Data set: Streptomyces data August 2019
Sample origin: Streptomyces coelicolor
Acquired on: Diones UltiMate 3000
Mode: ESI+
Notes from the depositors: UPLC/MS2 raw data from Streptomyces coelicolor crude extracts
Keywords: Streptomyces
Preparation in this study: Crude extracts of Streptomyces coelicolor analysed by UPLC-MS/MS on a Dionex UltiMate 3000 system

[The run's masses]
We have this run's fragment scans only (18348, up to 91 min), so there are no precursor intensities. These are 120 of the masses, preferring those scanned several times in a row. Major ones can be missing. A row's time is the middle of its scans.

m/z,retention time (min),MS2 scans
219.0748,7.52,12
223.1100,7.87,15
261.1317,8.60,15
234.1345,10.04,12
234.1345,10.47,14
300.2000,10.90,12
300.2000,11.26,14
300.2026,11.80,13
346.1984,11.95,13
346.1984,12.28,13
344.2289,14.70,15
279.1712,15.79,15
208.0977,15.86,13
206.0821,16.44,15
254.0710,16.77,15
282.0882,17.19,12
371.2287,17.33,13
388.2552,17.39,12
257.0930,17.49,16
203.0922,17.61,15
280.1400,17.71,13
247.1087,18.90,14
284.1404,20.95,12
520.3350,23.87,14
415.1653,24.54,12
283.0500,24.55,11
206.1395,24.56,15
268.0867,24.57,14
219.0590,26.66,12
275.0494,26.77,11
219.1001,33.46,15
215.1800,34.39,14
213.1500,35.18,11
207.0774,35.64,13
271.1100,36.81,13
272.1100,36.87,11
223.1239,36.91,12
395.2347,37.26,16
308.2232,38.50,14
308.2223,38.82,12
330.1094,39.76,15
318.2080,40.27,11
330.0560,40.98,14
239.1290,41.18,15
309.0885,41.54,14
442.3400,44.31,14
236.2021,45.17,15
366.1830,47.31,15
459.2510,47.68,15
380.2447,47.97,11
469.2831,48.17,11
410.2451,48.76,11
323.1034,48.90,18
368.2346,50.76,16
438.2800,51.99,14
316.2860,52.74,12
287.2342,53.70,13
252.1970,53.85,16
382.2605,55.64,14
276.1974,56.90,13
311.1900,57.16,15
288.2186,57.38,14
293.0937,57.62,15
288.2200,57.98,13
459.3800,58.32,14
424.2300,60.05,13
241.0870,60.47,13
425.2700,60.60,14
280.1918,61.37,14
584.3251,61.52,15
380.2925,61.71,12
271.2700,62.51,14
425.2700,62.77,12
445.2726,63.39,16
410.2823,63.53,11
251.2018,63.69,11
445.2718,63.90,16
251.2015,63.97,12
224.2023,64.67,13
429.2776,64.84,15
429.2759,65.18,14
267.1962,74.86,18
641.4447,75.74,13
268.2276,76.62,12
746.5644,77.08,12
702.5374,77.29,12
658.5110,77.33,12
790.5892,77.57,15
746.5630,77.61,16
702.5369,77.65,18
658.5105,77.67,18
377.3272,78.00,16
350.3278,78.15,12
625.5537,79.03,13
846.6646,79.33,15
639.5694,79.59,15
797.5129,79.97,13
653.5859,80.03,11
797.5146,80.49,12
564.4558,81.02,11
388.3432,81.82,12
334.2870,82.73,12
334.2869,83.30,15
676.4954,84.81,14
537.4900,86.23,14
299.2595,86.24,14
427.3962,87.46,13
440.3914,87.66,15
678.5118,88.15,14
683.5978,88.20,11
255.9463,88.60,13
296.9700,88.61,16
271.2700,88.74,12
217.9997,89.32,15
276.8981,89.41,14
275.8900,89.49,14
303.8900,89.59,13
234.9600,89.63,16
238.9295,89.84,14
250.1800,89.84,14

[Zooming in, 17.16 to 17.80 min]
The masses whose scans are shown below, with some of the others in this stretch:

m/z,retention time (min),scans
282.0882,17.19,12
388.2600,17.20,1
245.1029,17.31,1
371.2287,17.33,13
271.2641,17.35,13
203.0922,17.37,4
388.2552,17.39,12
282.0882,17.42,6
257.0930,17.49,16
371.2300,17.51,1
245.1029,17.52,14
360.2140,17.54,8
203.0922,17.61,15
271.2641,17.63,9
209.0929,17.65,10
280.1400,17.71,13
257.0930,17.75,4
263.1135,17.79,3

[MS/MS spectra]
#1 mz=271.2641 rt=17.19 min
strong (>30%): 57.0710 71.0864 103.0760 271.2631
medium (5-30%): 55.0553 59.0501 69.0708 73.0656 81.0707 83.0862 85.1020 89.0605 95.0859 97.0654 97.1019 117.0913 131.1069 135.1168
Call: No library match. Formula: undetermined. Fragments with one fitting formula: 103.0760 C5H11O2+, 97.1019 C7H13+, 89.0605 C4H9O2+, 85.1020 C6H13+, 83.0862 C6H11+, 73.0656 C4H9O+, 71.0864 C5H11+, 69.0708 C5H9+, 59.0501 C3H7O+.

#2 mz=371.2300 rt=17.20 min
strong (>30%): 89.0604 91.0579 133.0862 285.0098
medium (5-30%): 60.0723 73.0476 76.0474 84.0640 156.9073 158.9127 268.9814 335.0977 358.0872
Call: Ion formula probably C16H35O9+. Another ion of the same compound would help confirm this.
Fragment ions:
- 89.0604: C4H9O2+
- 133.0862: C6H13O3+

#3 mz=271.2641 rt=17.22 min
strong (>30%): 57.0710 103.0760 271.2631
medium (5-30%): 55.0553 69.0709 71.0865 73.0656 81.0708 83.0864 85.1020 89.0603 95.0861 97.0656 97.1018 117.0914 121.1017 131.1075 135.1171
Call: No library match. Formula: undetermined. Fragments with one fitting formula: 131.1075 C7H15O2+, 117.0914 C6H13O2+, 103.0760 C5H11O2+, 97.1018 C7H13+, 89.0603 C4H9O2+, 85.1020 C6H13+, 83.0864 C6H11+, 73.0656 C4H9O+, 71.0865 C5H11+, 69.0709 C5H9+.

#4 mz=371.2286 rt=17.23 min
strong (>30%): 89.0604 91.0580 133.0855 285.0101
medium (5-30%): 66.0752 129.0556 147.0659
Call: The ion is C16H35O9+. Another ion of the same compound would help confirm this.

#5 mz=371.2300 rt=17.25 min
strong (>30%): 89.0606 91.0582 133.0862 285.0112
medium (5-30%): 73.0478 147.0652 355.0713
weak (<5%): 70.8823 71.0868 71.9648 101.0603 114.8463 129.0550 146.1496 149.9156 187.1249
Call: Ion formula probably C16H35O9+. Another ion of the same compound would help confirm this.
Fragment ions:
- 89.0606: C4H9O2+
- 129.0550: C6H9O3+
- 133.0862: C6H13O3+
- 147.0652: C6H11O4+

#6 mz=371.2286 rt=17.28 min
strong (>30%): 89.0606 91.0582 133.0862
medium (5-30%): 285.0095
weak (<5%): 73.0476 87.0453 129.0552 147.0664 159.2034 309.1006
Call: [M+H]+ of C16H34O9, probably Octaethylene glycol, OCCOCCOCCOCCOCCOCCOCCOCCO.
Fragment ions:
- 89.0606: C4H9O2+
- 129.0552: C6H9O3+
- 133.0862: C6H13O3+
- 147.0664: C6H11O4+
Candidates for C16H34O9 [M+H]+, with the chance of each:
- 0.87 Octaethylene glycol, OCCOCCOCCOCCOCCOCCOCCOCCO
- 0.13 other

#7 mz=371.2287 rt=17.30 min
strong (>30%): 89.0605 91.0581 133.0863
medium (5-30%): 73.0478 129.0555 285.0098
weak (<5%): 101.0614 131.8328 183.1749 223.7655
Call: [M+H]+ of C16H34O9, probably Octaethylene glycol, OCCOCCOCCOCCOCCOCCOCCOCCO.
Fragment ions:
- 89.0605: C4H9O2+
- 129.0555: C6H9O3+
- 133.0863: C6H13O3+
Candidates for C16H34O9 [M+H]+, with the chance of each:
- 0.87 Octaethylene glycol, OCCOCCOCCOCCOCCOCCOCCOCCO
- 0.13 other

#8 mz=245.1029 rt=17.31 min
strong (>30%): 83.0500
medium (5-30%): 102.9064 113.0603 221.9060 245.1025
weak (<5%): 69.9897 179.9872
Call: Ion formula probably C11H17O6+.
Fragment ions:
- 83.0500: C5H7O+
- 113.0603: C6H9O2+
- 245.1025: C11H17O6+ precursor

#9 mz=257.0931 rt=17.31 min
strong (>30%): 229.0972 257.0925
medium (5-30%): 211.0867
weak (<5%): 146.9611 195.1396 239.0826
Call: Ion formula probably C14H13N2O3+. This scan alone may not settle the call.

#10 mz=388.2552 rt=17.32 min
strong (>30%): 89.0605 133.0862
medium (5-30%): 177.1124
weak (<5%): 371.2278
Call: Elutes with scan 6, and the two masses fit one molecule, C16H34O9, as [M+H]+ there and [M+NH4]+ here. C16H34O9, seen as [M+NH4]+; assigned to Octaethylene glycol, OCCOCCOCCOCCOCCOCCOCCOCCO. Class: Organooxygen compounds.
Fragment ions:
- 89.0605: C4H9O2+
- 133.0862: C6H13O3+
- 177.1124: C8H17O4+
Candidates for C16H34O9 [M+NH4]+, with the chance of each:
- 0.91 Octaethylene glycol, OCCOCCOCCOCCOCCOCCOCCOCCO
- 0.09 other

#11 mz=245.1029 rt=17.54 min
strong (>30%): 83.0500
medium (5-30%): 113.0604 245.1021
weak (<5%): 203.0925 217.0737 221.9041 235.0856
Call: The ion is C11H17O6+.
Fragment ions:
- 83.0500: C5H7O+
- 113.0604: C6H9O2+
- 245.1021: C11H17O6+ precursor

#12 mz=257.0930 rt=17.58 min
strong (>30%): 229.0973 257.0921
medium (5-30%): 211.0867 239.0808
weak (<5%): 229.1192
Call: The ion is C14H13N2O3+. This scan alone may not settle the call.

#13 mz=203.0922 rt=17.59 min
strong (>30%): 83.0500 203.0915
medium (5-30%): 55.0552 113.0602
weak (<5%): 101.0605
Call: Ion C9H15O5+, likely [M+H]+ of C9H14O5; structure open. Class: Carboxylic acids and derivatives.
Fragment ions:
- 55.0552: C4H7+
- 83.0500: C5H7O+
- 101.0605: C5H9O2+
- 113.0602: C6H9O2+ (C3H6O3 lost)
- 203.0915: C9H15O5+ precursor
Candidates, with the chance of each:
- 0.14 CC(=O)OCC12COC(C)(OC1)OC2 as [M+H]+
- 0.14 [3-(acetyloxymethyl)oxetan-3-yl]methyl acetate, CC(=O)OCC1(COC(C)=O)COC1 as [M+H]+
- 0.10 CC(=O)OCC(CO)(CO)COC(C)=O as [M+H-H2O]+
- 0.62 other

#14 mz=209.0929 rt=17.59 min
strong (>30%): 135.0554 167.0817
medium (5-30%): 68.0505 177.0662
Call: The ion is C10H13N2O3+.
Fragment ions:
- 68.0505: C4H6N+
- 135.0554: C7H7N2O+ (C3H6O2 lost)
- 167.0817: C8H11N2O2+ (C2H2O lost)
- 177.0662: C9H9N2O2+ (CH4O lost)
Candidates for C10H12N2O3 [M+H]+, with the chance of each:
- 0.12 methyl N-(3-acetamidophenyl)carbamate, COC(=O)Nc1cccc(NC(C)=O)c1
- 0.88 other

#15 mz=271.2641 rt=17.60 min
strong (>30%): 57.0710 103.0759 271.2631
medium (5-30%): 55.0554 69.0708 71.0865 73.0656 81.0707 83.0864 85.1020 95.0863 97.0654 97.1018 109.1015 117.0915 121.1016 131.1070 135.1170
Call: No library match. Formula: undetermined. Fragments with one fitting formula: 117.0915 C6H13O2+, 103.0759 C5H11O2+, 97.1018 C7H13+, 85.1020 C6H13+, 83.0864 C6H11+, 73.0656 C4H9O+, 71.0865 C5H11+, 69.0708 C5H9+.

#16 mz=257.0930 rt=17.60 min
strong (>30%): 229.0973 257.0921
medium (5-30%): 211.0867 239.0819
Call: Ion formula probably C14H13N2O3+. This scan alone may not settle the call.

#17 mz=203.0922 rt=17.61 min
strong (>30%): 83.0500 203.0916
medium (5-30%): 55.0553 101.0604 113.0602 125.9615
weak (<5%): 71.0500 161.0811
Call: Ion C9H15O5+, likely [M+H]+ of C9H14O5; structure open. Class: Carboxylic acids and derivatives.
Fragment ions:
- 55.0553: C4H7+
- 71.0500: C4H7O+
- 83.0500: C5H7O+
- 101.0604: C5H9O2+
- 113.0602: C6H9O2+ (C3H6O3 lost)
- 203.0916: C9H15O5+ precursor
Candidates, with the chance of each:
- 0.14 CC(=O)OCC12COC(C)(OC1)OC2 as [M+H]+
- 0.14 [3-(acetyloxymethyl)oxetan-3-yl]methyl acetate, CC(=O)OCC1(COC(C)=O)COC1 as [M+H]+
- 0.10 CC(=O)OCC(CO)(CO)COC(C)=O as [M+H-H2O]+
- 0.62 other

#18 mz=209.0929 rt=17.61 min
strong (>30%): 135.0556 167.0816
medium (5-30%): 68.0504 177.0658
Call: Ion C10H13N2O3+, likely [M+H]+ of C10H12N2O3; structure open. This scan alone may not settle the call.
Fragment ions:
- 68.0504: C4H6N+
- 135.0556: C7H7N2O+ (C3H6O2 lost)
- 167.0816: C8H11N2O2+ (C2H2O lost)

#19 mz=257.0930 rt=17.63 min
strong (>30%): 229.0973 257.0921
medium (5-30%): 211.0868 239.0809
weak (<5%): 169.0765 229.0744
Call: Ion formula probably C14H13N2O3+. This scan alone may not settle the call.

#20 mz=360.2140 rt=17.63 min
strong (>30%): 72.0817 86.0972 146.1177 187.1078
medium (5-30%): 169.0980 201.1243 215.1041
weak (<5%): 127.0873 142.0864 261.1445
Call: Ion C16H30N3O6+, likely [M+H]+ of C16H29N3O6; structure open. Class: Polypeptides.
Fragment ions:
- 72.0817: C4H10N+
- 86.0972: C5H12N+
- 142.0864: C7H12NO2+
- 146.1177: C7H16NO2+
- 169.0980: C8H13N2O2+
- 201.1243: C9H17N2O3+
- 215.1041: C9H15N2O4+

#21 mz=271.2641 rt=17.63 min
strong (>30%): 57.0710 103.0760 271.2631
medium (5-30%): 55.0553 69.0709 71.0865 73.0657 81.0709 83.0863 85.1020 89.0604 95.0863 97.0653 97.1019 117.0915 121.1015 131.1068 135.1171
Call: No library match. Formula: undetermined. Fragments with one fitting formula: 117.0915 C6H13O2+, 103.0760 C5H11O2+, 97.1019 C7H13+, 89.0604 C4H9O2+, 85.1020 C6H13+, 83.0863 C6H11+, 73.0657 C4H9O+, 71.0865 C5H11+, 69.0709 C5H9+.

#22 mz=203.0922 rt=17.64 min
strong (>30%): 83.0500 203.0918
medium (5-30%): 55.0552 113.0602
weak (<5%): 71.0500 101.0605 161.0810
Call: Ion C9H15O5+, likely [M+H]+ of C9H14O5; structure open. Class: Carboxylic acids and derivatives.
Fragment ions:
- 55.0552: C4H7+
- 71.0500: C4H7O+
- 83.0500: C5H7O+
- 101.0605: C5H9O2+
- 113.0602: C6H9O2+ (C3H6O3 lost)
- 203.0918: C9H15O5+ precursor
Candidates, with the chance of each:
- 0.14 CC(=O)OCC12COC(C)(OC1)OC2 as [M+H]+
- 0.14 [3-(acetyloxymethyl)oxetan-3-yl]methyl acetate, CC(=O)OCC1(COC(C)=O)COC1 as [M+H]+
- 0.10 CC(=O)OCC(CO)(CO)COC(C)=O as [M+H-H2O]+
- 0.62 other

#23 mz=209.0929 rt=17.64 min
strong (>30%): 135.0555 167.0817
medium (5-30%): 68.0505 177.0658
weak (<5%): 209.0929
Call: Ion C10H13N2O3+, likely [M+H]+ of C10H12N2O3; structure open. This scan alone may not settle the call.
Fragment ions:
- 68.0505: C4H6N+
- 135.0555: C7H7N2O+ (C3H6O2 lost)
- 167.0817: C8H11N2O2+ (C2H2O lost)
- 209.0929: C10H13N2O3+ precursor

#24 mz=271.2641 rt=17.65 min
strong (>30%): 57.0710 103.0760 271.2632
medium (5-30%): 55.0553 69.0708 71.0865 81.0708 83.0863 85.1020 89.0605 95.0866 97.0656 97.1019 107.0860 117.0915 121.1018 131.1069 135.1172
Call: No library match. Formula: undetermined. Fragments with one fitting formula: 117.0915 C6H13O2+, 103.0760 C5H11O2+, 97.1019 C7H13+, 89.0605 C4H9O2+, 85.1020 C6H13+, 83.0863 C6H11+, 71.0865 C5H11+, 69.0708 C5H9+.

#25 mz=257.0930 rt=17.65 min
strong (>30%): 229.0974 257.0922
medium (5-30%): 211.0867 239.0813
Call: Ion formula probably C14H13N2O3+. This scan alone may not settle the call.

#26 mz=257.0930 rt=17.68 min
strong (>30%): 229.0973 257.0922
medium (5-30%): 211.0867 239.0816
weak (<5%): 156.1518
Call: Ion formula probably C14H13N2O3+. This scan alone may not settle the call.

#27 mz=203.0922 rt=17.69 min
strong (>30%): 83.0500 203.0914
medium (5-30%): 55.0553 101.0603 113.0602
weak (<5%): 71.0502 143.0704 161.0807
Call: Ion C9H15O5+, likely [M+H]+ of C9H14O5; structure open. Class: Carboxylic acids and derivatives.
Fragment ions:
- 55.0553: C4H7+
- 71.0502: C4H7O+
- 83.0500: C5H7O+
- 101.0603: C5H9O2+
- 113.0602: C6H9O2+ (C3H6O3 lost)
- 203.0914: C9H15O5+ precursor
Candidates, with the chance of each:
- 0.14 CC(=O)OCC12COC(C)(OC1)OC2 as [M+H]+
- 0.14 [3-(acetyloxymethyl)oxetan-3-yl]methyl acetate, CC(=O)OCC1(COC(C)=O)COC1 as [M+H]+
- 0.10 CC(=O)OCC(CO)(CO)COC(C)=O as [M+H-H2O]+
- 0.62 other

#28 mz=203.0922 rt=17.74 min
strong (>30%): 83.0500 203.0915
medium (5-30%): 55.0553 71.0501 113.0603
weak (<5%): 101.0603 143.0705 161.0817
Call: The ion is C9H15O5+. Class: Carboxylic acids and derivatives.
Fragment ions:
- 55.0553: C4H7+
- 71.0501: C4H7O+
- 83.0500: C5H7O+
- 101.0603: C5H9O2+
- 113.0603: C6H9O2+ (C3H6O3 lost)
- 203.0915: C9H15O5+ precursor

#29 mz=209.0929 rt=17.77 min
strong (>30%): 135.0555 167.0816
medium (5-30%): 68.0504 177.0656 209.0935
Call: Ion C10H13N2O3+, likely [M+H]+ of C10H12N2O3; structure open. This scan alone may not settle the call.
Fragment ions:
- 68.0504: C4H6N+
- 135.0555: C7H7N2O+ (C3H6O2 lost)
- 167.0816: C8H11N2O2+ (C2H2O lost)
- 209.0935: C10H13N2O3+ precursor

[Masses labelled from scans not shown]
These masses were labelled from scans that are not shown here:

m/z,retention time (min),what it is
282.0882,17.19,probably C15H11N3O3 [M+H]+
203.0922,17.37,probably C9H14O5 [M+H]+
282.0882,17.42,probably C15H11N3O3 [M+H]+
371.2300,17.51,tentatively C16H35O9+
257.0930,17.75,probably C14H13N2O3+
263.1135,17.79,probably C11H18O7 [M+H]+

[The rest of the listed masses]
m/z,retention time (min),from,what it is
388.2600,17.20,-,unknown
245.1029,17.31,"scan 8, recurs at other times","tentatively C11H17O6+ (perhaps background, or a peak's tail)"
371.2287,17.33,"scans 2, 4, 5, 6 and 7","likely Octaethylene glycol, C16H34O9 [M+H]+, usually a lab contaminant"
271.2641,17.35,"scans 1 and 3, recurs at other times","unknown (perhaps background, or a peak's tail)"
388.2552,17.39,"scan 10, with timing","probably [M+NH4]+ of the molecule that gives 371.2287 (likely Octaethylene glycol), usually a lab contaminant"
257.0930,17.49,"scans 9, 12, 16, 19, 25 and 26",tentatively C14H13N2O3+
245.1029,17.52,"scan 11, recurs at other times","C11H17O6+ (perhaps background, or a peak's tail)"
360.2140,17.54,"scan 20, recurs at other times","probably C16H29N3O6 [M+H]+ (perhaps background, or a peak's tail)"
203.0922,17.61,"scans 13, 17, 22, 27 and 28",probably C9H14O5 [M+H]+
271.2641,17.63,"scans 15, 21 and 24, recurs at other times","unknown (perhaps background, or a peak's tail)"
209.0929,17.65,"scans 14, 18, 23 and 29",probably C10H12N2O3 [M+H]+
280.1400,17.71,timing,probably [M+NH4]+ of the molecule that gives 263.1135 (C11H18O7)

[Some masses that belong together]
- At 17.33 min, 2 masses probably come from one molecule, likely Octaethylene glycol (C16H34O9), usually a lab contaminant: 371.2287 [M+H]+ and 388.2552 [M+NH4]+.
- At 17.79 min, 2 masses probably come from one molecule, C11H18O7: 263.1135 [M+H]+ and 280.1400 [M+NH4]+.